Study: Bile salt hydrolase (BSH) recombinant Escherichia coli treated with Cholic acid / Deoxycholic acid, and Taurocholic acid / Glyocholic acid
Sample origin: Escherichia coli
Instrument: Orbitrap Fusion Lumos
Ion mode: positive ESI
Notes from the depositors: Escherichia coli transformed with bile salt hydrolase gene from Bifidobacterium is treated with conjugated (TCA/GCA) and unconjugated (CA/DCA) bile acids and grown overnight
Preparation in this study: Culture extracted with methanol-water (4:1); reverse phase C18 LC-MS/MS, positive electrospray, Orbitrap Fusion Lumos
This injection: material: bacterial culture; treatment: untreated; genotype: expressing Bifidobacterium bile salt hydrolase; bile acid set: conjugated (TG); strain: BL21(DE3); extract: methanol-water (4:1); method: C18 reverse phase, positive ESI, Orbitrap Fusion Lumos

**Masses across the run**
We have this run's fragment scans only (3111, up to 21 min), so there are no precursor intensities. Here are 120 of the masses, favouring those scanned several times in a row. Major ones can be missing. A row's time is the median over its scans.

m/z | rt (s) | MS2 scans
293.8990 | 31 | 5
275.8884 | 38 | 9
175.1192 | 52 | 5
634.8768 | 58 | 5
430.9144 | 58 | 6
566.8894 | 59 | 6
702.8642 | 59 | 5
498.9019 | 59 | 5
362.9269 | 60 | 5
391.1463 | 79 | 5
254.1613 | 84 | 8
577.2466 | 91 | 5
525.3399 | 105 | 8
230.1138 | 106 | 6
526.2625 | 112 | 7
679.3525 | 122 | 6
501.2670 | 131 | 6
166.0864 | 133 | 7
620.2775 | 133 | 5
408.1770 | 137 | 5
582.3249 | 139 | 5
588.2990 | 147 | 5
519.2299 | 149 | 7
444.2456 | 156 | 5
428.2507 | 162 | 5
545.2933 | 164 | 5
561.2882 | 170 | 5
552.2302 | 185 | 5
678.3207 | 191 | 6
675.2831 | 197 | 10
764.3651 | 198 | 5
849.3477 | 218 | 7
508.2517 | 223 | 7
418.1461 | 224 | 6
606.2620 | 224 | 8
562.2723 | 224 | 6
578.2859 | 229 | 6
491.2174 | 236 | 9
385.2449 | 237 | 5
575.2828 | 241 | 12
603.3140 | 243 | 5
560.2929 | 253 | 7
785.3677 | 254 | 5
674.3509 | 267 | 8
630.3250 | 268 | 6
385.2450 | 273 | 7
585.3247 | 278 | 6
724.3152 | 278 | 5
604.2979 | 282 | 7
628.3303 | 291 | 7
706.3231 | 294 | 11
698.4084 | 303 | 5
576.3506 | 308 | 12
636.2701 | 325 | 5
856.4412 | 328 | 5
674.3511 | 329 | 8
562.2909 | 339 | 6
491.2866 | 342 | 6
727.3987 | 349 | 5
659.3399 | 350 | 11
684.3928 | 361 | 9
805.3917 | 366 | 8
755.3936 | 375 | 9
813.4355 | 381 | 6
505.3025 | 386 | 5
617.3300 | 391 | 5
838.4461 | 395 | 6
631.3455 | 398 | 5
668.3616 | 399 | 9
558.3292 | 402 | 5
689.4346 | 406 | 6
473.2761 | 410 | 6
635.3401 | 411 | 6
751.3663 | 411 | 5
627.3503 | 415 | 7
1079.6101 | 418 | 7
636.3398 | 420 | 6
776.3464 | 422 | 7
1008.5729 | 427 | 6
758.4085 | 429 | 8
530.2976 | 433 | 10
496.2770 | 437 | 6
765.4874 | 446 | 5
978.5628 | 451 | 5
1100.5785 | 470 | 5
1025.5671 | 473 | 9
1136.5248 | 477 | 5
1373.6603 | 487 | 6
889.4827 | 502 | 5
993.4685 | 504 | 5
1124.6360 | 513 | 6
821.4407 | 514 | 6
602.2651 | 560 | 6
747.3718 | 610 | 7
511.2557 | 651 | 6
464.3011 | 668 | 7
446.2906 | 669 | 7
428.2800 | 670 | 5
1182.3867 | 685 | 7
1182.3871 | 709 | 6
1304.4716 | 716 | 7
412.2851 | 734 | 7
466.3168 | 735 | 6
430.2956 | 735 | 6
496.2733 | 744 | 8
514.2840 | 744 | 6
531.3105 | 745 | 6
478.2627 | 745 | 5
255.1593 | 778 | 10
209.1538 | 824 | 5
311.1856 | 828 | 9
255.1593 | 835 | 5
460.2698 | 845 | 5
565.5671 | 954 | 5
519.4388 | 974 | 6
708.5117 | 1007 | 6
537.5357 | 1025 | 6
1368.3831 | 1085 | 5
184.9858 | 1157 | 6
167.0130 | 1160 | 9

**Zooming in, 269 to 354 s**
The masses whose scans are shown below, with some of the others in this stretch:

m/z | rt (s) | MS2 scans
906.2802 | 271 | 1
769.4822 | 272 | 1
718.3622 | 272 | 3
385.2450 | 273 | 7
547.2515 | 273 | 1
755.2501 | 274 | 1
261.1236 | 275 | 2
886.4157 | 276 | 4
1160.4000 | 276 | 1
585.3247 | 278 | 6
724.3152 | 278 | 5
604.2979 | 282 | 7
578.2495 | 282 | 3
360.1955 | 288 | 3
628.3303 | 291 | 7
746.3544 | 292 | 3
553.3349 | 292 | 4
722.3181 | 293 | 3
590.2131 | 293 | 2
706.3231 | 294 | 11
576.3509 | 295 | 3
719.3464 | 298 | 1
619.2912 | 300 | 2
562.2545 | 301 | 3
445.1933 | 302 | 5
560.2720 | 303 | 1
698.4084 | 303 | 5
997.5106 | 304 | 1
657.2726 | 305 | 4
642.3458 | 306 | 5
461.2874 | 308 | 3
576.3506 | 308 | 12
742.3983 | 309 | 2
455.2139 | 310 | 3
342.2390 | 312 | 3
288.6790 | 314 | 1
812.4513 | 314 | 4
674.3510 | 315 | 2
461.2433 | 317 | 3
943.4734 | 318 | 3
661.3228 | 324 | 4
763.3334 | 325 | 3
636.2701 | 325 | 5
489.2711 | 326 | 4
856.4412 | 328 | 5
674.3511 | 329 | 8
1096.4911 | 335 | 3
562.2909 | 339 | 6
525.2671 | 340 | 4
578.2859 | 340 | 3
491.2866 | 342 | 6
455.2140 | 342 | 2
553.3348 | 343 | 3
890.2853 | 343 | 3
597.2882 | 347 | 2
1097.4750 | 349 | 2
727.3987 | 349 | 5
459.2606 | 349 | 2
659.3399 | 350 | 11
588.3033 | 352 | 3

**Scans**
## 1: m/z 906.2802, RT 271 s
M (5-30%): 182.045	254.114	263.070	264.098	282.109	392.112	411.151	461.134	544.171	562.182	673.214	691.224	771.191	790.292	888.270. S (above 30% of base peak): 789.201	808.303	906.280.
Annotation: Losses from the precursor: H2O to 888.270, H3PO4 to 808.303. No formula scored well. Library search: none.

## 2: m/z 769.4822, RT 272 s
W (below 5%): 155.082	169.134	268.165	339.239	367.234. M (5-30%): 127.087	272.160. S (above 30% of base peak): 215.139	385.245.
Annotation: Composition C36H65N8O10+; not identified further. Estimated probability 0.99.
Peak assignments: 272.160: C12H22N3O4+; 215.139: C10H19N2O3+; 155.082: C7H11N2O2+; 127.087: C6H11N2O+

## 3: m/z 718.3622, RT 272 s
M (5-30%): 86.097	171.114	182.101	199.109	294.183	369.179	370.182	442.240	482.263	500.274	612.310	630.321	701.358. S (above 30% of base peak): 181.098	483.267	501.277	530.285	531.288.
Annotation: C30H52N7O13+; most likely C30H51N7O13 as [M+H]+. No structure assigned. A better scan would help confirm this. Estimated probability 0.76.
Peak assignments: 701.358: C30H51N7O12+•; 630.321: C27H46N6O11+•; 612.310: C24H46N5O13+; 530.285: C28H40N3O7+; 500.274: C27H38N3O6+; 482.263: C27H36N3O5+; 171.114: C8H15N2O2+; 86.097: C5H12N+

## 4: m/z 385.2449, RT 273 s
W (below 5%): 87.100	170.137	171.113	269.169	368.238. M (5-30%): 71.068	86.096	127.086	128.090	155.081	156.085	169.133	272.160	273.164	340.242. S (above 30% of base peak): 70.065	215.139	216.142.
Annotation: C18H33N4O5+; most likely C18H32N4O5 as [M+H]+. No structure assigned. Estimated probability 1.00. Class: Polypeptides.
Peak assignments: 272.160: C12H22N3O4+; 215.139: C10H19N2O3+; 169.133: C9H17N2O+; 155.081: C7H11N2O2+; 127.086: C6H11N2O+; 86.096: C5H12N+; 70.065: C4H8N+
Structure candidates for C18H32N4O5 [M+H]+, most likely first: CC(C)CC(N)C(=O)NCC(=O)N1CCCC1C(=O)NC(C(=O)O)C(C)C (in silico): 0.06; CCC(C)C(N)C(=O)NCC(=O)N1CCCC1C(=O)NC(C(=O)O)C(C)C (in silico): 0.04; something else: 0.90

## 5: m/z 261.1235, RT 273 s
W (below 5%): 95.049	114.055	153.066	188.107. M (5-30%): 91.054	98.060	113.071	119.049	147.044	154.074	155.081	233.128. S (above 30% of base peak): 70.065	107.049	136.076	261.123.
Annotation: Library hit: cyclo(tyrosyl-prolyl); C14H16N2O3; [M+H]+; O=C1C(Cc2ccc(O)cc2)N=C(O)C2CCCN12.
Peak assignments: 261.123: C14H17N2O3+ (precursor); 233.128: C13H17N2O2+; 188.107: C12H14NO+; 155.081: C7H11N2O2+ from *C1N=C(O)C2CCCN2C1=O; 154.074: C7H10N2O2+•; 147.044: C9H7O2+; 136.076: C8H10NO+ tyrosine immonium; 119.049: C8H7O+; 113.071: C5H9N2O+; 107.049: C7H7O+ hydroxybenzyl; 98.060: C5H8NO+; 70.065: C4H8N+ pyrrolinium (proline/pyrrolidine immonium)

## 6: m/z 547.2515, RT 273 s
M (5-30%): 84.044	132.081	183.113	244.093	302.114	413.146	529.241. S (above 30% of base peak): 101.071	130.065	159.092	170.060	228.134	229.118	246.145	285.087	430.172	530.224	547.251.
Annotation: C25H35N6O8+; most likely C25H34N6O8 as [M+H]+. No structure assigned. Estimated probability 0.98.
Peak assignments: 547.251: C25H35N6O8+ (precursor); 530.224: C25H32N5O8+; 529.241: C25H33N6O7+; 430.172: C20H24N5O6+; 413.146: C20H21N4O6+; 302.114: C15H16N3O4+; 285.087: C15H13N2O4+; 246.145: C10H20N3O4+; 244.093: C9H14N3O5+; 229.118: C10H17N2O4+; 228.134: C10H18N3O3+; 183.113: C9H15N2O2+; 170.060: C11H8NO+; 159.092: C10H11N2+; 132.081: C9H10N+; 130.065: C9H8N+; 101.071: C4H9N2O+; 84.044: C4H6NO+
Structure candidates for C25H34N6O8 [M+H]+, most likely first: CC(C)C(NC(=O)C(CCC(N)=O)NC(=O)C(CC(=O)O)NC(=O)C(N)Cc1c[nH]c2ccccc12)C(=O)O (in silico): 0.22; something else: 0.78

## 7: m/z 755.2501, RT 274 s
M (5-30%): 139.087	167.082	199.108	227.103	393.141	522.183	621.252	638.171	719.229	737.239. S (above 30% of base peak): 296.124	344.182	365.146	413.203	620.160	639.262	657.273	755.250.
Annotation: Formula only (level 4): C34H41ClF2N4O11, [M+H]+.
Peak assignments: 755.250: C34H42ClF2N4O11+ (precursor); 737.239: C34H40ClF2N4O10+; 719.229: C34H38ClF2N4O9+; 657.273: C33H39F2N4O8+; 139.087: C7H11N2O+

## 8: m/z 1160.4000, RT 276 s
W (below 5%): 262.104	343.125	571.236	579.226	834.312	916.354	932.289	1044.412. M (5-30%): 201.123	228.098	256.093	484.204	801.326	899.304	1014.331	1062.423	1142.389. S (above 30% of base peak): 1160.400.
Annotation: Losses from the precursor: H2O to 1142.389, H3PO4 to 1062.423. No formula scored well. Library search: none.

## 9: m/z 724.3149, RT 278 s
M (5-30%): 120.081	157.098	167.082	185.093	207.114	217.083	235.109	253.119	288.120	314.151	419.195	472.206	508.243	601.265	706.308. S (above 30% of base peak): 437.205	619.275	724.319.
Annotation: C31H46N7O13+; most likely C31H45N7O13 as [M+H]+. No structure assigned. Estimated probability 0.91.
Peak assignments: 724.319: C31H46N7O13+ (precursor); 508.243: C28H34N3O6+; 288.120: C12H14N7O2+; 253.119: C13H13N6+; 217.083: C9H9N6O+; 185.093: C8H13N2O3+; 167.082: C8H11N2O2+; 157.098: C7H13N2O2+; 120.081: C8H10N+

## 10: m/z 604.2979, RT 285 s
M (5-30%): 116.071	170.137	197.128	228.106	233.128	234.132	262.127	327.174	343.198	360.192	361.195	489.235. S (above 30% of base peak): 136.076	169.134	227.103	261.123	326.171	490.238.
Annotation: Composition C29H42N5O9+; not identified further. Estimated probability 0.99.
Peak assignments: 489.235: C24H33N4O7+; 360.192: C19H26N3O4+; 343.198: C15H27N4O5+; 327.174: C24H23O+; 326.171: C15H24N3O5+; 261.123: C14H17N2O3+; 233.128: C13H17N2O2+; 227.103: C10H15N2O4+; 197.128: C10H17N2O2+; 169.134: C9H17N2O+; 136.076: C8H10NO+; 116.071: C5H10NO2+

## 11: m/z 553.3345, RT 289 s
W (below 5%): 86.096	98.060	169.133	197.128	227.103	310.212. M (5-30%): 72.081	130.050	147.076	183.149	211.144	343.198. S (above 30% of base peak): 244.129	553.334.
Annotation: Tentatively CC(C)CC(N)C(=O)N1CCCC1C(=O)NC(C(=O)N1CCCC1C(=O)NC(CCC(N)=O)C(=O)O)C(C)C or a related isomer (C26H44N6O7, [M+H]+). Estimated probability 0.53.
Peak assignments: 553.334: C26H45N6O7+ (precursor); 343.198: C15H27N4O5+; 244.129: C10H18N3O4+; 227.103: C10H15N2O4+; 211.144: C11H19N2O2+; 183.149: C10H19N2O+; 147.076: C5H11N2O3+; 130.050: C5H8NO3+; 86.096: C5H12N+; 72.081: C4H10N+

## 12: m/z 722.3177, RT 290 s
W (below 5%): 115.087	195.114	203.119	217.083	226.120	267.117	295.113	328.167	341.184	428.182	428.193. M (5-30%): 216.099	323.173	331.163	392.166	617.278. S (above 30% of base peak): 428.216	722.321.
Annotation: Best ion formula, uncertain: C32H48N7O10S+. Estimated probability 0.67.
Peak assignments: 722.321: C32H48N7O10S+ (precursor); 217.083: C9H9N6O+; 216.099: C9H10N7+
Structure candidates for C32H47N7O10S [M+H]+, most likely first: CS(=O)CCC(N)C(=O)NC(Cc1ccccc1)C(=O)N1CCCC1C(=O)N1CCCC1C(=O)NC(CCC(N)=O)C(=O)NC(CO)C(=O)O (in silico): 0.10; something else: 0.90

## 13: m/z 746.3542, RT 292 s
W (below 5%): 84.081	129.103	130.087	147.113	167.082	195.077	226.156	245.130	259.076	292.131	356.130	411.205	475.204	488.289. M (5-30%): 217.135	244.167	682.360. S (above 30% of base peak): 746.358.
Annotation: C35H52N7O9S+; most likely C35H51N7O9S as [M+H]+. No structure assigned. Estimated probability 0.95.
Peak assignments: 746.358: C35H52N7O9S+ (precursor); 292.131: C15H14N7+; 167.082: C8H11N2O2+; 147.113: C6H15N2O2+; 130.087: C6H12NO2+; 129.103: C6H13N2O+; 84.081: C5H10N+
Structure candidates for C35H51N7O9S [M+H]+, most likely first: CS(=O)CCC(NC(=O)C1CCC(=O)N1)C(=O)N1CCCC1C(=O)NC(Cc1ccccc1)C(=O)N1CCCC1C(=O)NC(CCCCN)C(=O)O (in silico): 0.21; something else: 0.79

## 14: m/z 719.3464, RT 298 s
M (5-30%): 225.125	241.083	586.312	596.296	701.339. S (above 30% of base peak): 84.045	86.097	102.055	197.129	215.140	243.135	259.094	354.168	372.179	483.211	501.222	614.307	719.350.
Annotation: Fragments with one fitting formula: 86.097 C5H12N+, 84.045 C4H6NO+. Possible markers: 86.097 (leucine or isoleucine immonium), 84.045 (glutamate or glutamine fragment). No formula scored well. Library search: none.

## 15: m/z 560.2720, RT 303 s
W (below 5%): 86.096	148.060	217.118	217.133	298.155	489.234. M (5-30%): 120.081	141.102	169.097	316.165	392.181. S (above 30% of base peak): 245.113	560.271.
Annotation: [M+H]+ of C27H37N5O8; probably CC(N)C(=O)N1CCCC1C(=O)NC(Cc1ccccc1)C(=O)N1CCCC1C(=O)NC(CCC(=O)O)C(=O)O or a near isomer. Estimated probability 0.76.
Peak assignments: 560.271: C27H38N5O8+ (precursor); 392.181: C19H26N3O6+; 316.165: C17H22N3O3+; 245.113: C10H17N2O5+; 217.133: C13H17N2O+; 169.097: C8H13N2O2+; 141.102: C7H13N2O+; 120.081: C8H10N+

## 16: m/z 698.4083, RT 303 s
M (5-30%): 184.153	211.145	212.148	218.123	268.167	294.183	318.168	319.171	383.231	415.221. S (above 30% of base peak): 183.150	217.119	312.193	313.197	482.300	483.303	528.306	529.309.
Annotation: C32H56N7O10+; most likely C32H55N7O10 as [M+H]+. No structure assigned. A better scan would help confirm this. Estimated probability 0.92.
Peak assignments: 528.306: C29H42N3O6+; 483.303: C20H43N4O9+; 318.168: C14H20N7O2+; 313.197: C12H29N2O7+; 312.193: C16H22N7+; 294.183: C17H26O4+•; 217.119: C10H13N6+

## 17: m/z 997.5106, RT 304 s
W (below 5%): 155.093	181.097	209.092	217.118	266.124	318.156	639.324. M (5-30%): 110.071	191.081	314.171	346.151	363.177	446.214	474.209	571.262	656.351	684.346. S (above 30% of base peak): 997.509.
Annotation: C46H69N12O13+; most likely C46H68N12O13 as [M+H]+. No structure assigned. Estimated probability 0.71.
Peak assignments: 997.509: C46H69N12O13+ (precursor); 474.209: C21H28N7O6+; 446.214: C20H28N7O5+; 363.177: C16H23N6O4+; 346.151: C16H20N5O4+; 318.156: C15H20N5O3+; 314.171: C14H24N3O5+; 266.124: C11H16N5O3+; 217.118: C9H17N2O4+; 209.092: C10H13N2O3+; 191.081: C10H11N2O2+; 181.097: C9H13N2O2+; 155.093: C6H11N4O+; 110.071: C5H8N3+
Structure candidates for C46H68N12O13 [M+H]+, most likely first: CC(C)CC(NC(=O)C1CCCN1C(=O)C(CCC(N)=O)NC(=O)C(Cc1cnc[nH]1)NC(=O)C1CCCN1C(=O)C1CCC(=O)N1)C(=O)N1CCCC1C(=O)N1CCCC1C(=O)NC(C(=O)O)C(C)O (in silico): 0.08; CCC(C)C(NC(=O)C1CCCN1C(=O)C(CCC(N)=O)NC(=O)C(Cc1cnc[nH]1)NC(=O)C1CCCN1C(=O)C1CCC(=O)N1)C(=O)N1CCCC1C(=O)N1CCCC1C(=O)NC(C(=O)O)C(C)O (in silico): 0.03; something else: 0.89

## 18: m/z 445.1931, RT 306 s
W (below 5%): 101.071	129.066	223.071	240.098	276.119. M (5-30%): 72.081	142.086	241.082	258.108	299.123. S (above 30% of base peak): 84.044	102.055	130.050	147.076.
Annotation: Probably not a sample metabolite as such: magnesium adduct ion, MgC16H36NO9Cl+. Estimated probability 0.55.

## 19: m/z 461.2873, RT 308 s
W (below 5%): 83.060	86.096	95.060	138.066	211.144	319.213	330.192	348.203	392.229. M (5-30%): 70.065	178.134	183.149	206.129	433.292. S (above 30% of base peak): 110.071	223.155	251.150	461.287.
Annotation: Losses from the precursor: CO to 433.292. Fragments with one fitting formula: 110.071 C5H8N3+, 70.065 C4H8N+. Possible markers: 110.071 (histidine immonium). Tentative formulas, best first: C23H37N6O4+, score 0.29. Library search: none.

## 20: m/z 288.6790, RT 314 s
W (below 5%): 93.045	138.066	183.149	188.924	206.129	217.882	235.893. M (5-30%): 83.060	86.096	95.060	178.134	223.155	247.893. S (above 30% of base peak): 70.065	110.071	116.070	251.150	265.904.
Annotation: Fragments with one fitting formula: 86.096 C5H12N+, 83.060 C4H7N2+, 70.065 C4H8N+. Possible markers: 86.096 (leucine or isoleucine immonium), 70.065 (proline immonium). No formula scored well. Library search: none.

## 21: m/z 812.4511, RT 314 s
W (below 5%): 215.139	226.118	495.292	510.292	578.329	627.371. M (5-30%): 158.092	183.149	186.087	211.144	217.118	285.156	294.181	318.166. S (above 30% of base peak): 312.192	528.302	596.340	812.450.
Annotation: C36H62N9O12+; most likely C36H61N9O12 as [M+H]+. No structure assigned. Estimated probability 0.83.
Peak assignments: 812.450: C36H62N9O12+ (precursor); 318.166: C13H24N3O6+; 312.192: C15H26N3O4+; 294.181: C15H24N3O3+; 285.156: C12H21N4O4+; 226.118: C10H16N3O3+; 217.118: C9H17N2O4+; 211.144: C11H19N2O2+; 186.087: C7H12N3O3+; 183.149: C10H19N2O+; 158.092: C6H12N3O2+

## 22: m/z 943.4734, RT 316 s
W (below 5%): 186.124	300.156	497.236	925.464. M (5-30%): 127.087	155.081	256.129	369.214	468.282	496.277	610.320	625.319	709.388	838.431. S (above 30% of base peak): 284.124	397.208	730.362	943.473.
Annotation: Best ion formula, uncertain: C40H67N10O16+. Estimated probability 0.55.
Peak assignments: 943.473: C40H67N10O16+ (precursor); 838.431: C37H60N9O13+; 625.319: C28H45N6O10+; 284.124: C12H18N3O5+; 256.129: C11H18N3O4+; 186.124: C8H16N3O2+; 155.081: C7H11N2O2+; 127.087: C6H11N2O+

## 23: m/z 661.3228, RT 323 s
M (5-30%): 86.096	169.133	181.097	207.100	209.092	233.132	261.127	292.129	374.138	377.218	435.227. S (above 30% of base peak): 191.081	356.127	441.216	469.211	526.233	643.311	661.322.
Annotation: Losses from the precursor: H2O to 643.311. Fragments with one fitting formula: 169.133 C9H17N2O+, 86.096 C5H12N+. Tentative formulas, best first: C36H45N4O8+, score 0.11. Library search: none.

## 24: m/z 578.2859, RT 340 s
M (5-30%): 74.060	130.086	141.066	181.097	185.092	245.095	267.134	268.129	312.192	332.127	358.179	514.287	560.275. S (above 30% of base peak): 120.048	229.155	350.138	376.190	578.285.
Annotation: Best ion formula, uncertain: C24H44N5O9S+. Estimated probability 0.59.
Peak assignments: 578.285: C24H44N5O9S+ (precursor); 560.275: C24H42N5O8S+; 514.287: C23H40N5O8+; 376.190: C16H30N3O5S+; 358.179: C16H28N3O4S+; 350.138: C13H24N3O6S+; 332.127: C13H22N3O5S+; 312.192: C15H26N3O4+; 268.129: C12H18N3O4+; 267.134: C13H19N2O4+; 229.155: C11H21N2O3+; 185.092: C8H13N2O3+; 181.097: C9H13N2O2+; 141.066: C6H9N2O2+; 130.086: C6H12NO2+; 120.048: C4H10NOS+; 74.060: C3H8NO+

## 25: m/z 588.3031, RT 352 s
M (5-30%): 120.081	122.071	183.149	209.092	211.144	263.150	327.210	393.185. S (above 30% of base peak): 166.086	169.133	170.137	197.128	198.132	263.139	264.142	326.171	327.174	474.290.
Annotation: [M+H]+ of C29H41N5O8; probably CC(C)C(NC(=O)C1CCCN1)C(=O)NC(CCC(=O)O)C(=O)N1CCCC1C(=O)NC(Cc1ccccc1)C(=O)O or a near isomer. Estimated probability 0.76.
Peak assignments: 327.210: C25H27+; 326.171: C15H24N3O5+; 263.150: C13H19N4O2+; 263.139: C14H19N2O3+; 211.144: C11H19N2O2+; 209.092: C10H13N2O3+; 197.128: C10H17N2O2+; 183.149: C10H19N2O+; 169.133: C9H17N2O+; 166.086: C9H12NO2+; 122.071: C6H8N3+; 120.081: C8H10N+

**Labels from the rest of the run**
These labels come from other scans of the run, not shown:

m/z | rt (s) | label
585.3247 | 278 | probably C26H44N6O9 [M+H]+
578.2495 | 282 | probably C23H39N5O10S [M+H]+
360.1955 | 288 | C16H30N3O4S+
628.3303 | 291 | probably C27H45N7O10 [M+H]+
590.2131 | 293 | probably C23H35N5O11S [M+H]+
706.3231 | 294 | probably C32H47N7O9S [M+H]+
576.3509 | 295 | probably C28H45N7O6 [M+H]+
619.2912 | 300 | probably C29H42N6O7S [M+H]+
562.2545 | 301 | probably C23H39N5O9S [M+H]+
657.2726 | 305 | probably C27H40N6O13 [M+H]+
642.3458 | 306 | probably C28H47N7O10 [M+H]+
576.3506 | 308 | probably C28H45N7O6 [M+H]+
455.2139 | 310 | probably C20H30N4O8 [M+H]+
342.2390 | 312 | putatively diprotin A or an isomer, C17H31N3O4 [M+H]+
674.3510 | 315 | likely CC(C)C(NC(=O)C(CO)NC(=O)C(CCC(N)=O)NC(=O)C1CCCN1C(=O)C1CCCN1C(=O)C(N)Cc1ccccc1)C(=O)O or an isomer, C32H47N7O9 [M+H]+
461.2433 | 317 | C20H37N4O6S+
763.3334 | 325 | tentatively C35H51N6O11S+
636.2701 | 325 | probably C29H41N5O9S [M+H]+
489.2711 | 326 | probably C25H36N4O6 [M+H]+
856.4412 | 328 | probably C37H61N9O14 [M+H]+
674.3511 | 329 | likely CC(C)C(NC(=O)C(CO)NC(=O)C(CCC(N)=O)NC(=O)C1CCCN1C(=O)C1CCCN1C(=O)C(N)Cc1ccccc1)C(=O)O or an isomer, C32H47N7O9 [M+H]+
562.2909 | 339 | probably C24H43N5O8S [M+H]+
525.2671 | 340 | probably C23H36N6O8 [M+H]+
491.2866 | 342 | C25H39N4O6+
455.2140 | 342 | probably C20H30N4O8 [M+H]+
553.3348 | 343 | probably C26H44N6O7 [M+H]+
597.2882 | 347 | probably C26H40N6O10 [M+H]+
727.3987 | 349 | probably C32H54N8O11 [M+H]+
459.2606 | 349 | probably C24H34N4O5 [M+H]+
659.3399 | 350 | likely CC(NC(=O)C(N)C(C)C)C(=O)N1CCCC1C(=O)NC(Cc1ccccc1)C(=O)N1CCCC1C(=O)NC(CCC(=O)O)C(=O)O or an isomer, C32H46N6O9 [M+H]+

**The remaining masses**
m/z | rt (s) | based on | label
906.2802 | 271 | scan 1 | unknown
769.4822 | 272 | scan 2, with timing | probably [2M+H]+ of the molecule that gives 385.2450 (C18H32N4O5)
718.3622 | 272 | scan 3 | probably C30H51N7O13 [M+H]+
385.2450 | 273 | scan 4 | probably C18H32N4O5 [M+H]+
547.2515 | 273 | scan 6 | probably C25H34N6O8 [M+H]+
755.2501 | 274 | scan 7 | probably C34H41ClF2N4O11 [M+H]+
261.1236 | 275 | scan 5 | putatively cyclo(tyrosyl-prolyl), C14H16N2O3 [M+H]+
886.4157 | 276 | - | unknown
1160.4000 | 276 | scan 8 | unknown
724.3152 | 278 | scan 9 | probably C31H45N7O13 [M+H]+
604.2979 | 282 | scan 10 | C29H42N5O9+
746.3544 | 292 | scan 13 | probably C35H51N7O9S [M+H]+
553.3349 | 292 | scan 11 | tentatively CC(C)CC(N)C(=O)N1CCCC1C(=O)NC(C(=O)N1CCCC1C(=O)NC(CCC(N)=O)C(=O)O)C(C)C or an isomer, C26H44N6O7 [M+H]+
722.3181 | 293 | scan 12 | tentatively C32H48N7O10S+
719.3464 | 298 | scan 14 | unknown
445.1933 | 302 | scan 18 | probably a magnesium adduct ion
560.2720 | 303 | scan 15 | likely CC(N)C(=O)N1CCCC1C(=O)NC(Cc1ccccc1)C(=O)N1CCCC1C(=O)NC(CCC(=O)O)C(=O)O or an isomer, C27H37N5O8 [M+H]+
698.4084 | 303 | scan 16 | probably C32H55N7O10 [M+H]+
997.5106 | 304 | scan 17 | probably C46H68N12O13 [M+H]+
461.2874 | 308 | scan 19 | unknown
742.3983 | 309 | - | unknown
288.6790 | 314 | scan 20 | unknown
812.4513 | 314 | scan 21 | probably C36H61N9O12 [M+H]+
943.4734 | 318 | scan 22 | tentatively C40H67N10O16+
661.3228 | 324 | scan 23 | unknown
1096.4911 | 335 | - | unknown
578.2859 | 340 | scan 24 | tentatively C24H44N5O9S+
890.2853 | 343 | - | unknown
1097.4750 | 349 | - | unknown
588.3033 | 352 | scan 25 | likely CC(C)C(NC(=O)C1CCCN1)C(=O)NC(CCC(=O)O)C(=O)N1CCCC1C(=O)NC(Cc1ccccc1)C(=O)O or an isomer, C29H41N5O8 [M+H]+

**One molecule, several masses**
- At 273 s, 2 masses probably come from one molecule, C18H32N4O5: 385.2450 [M+H]+ and 769.4822 [2M+H]+.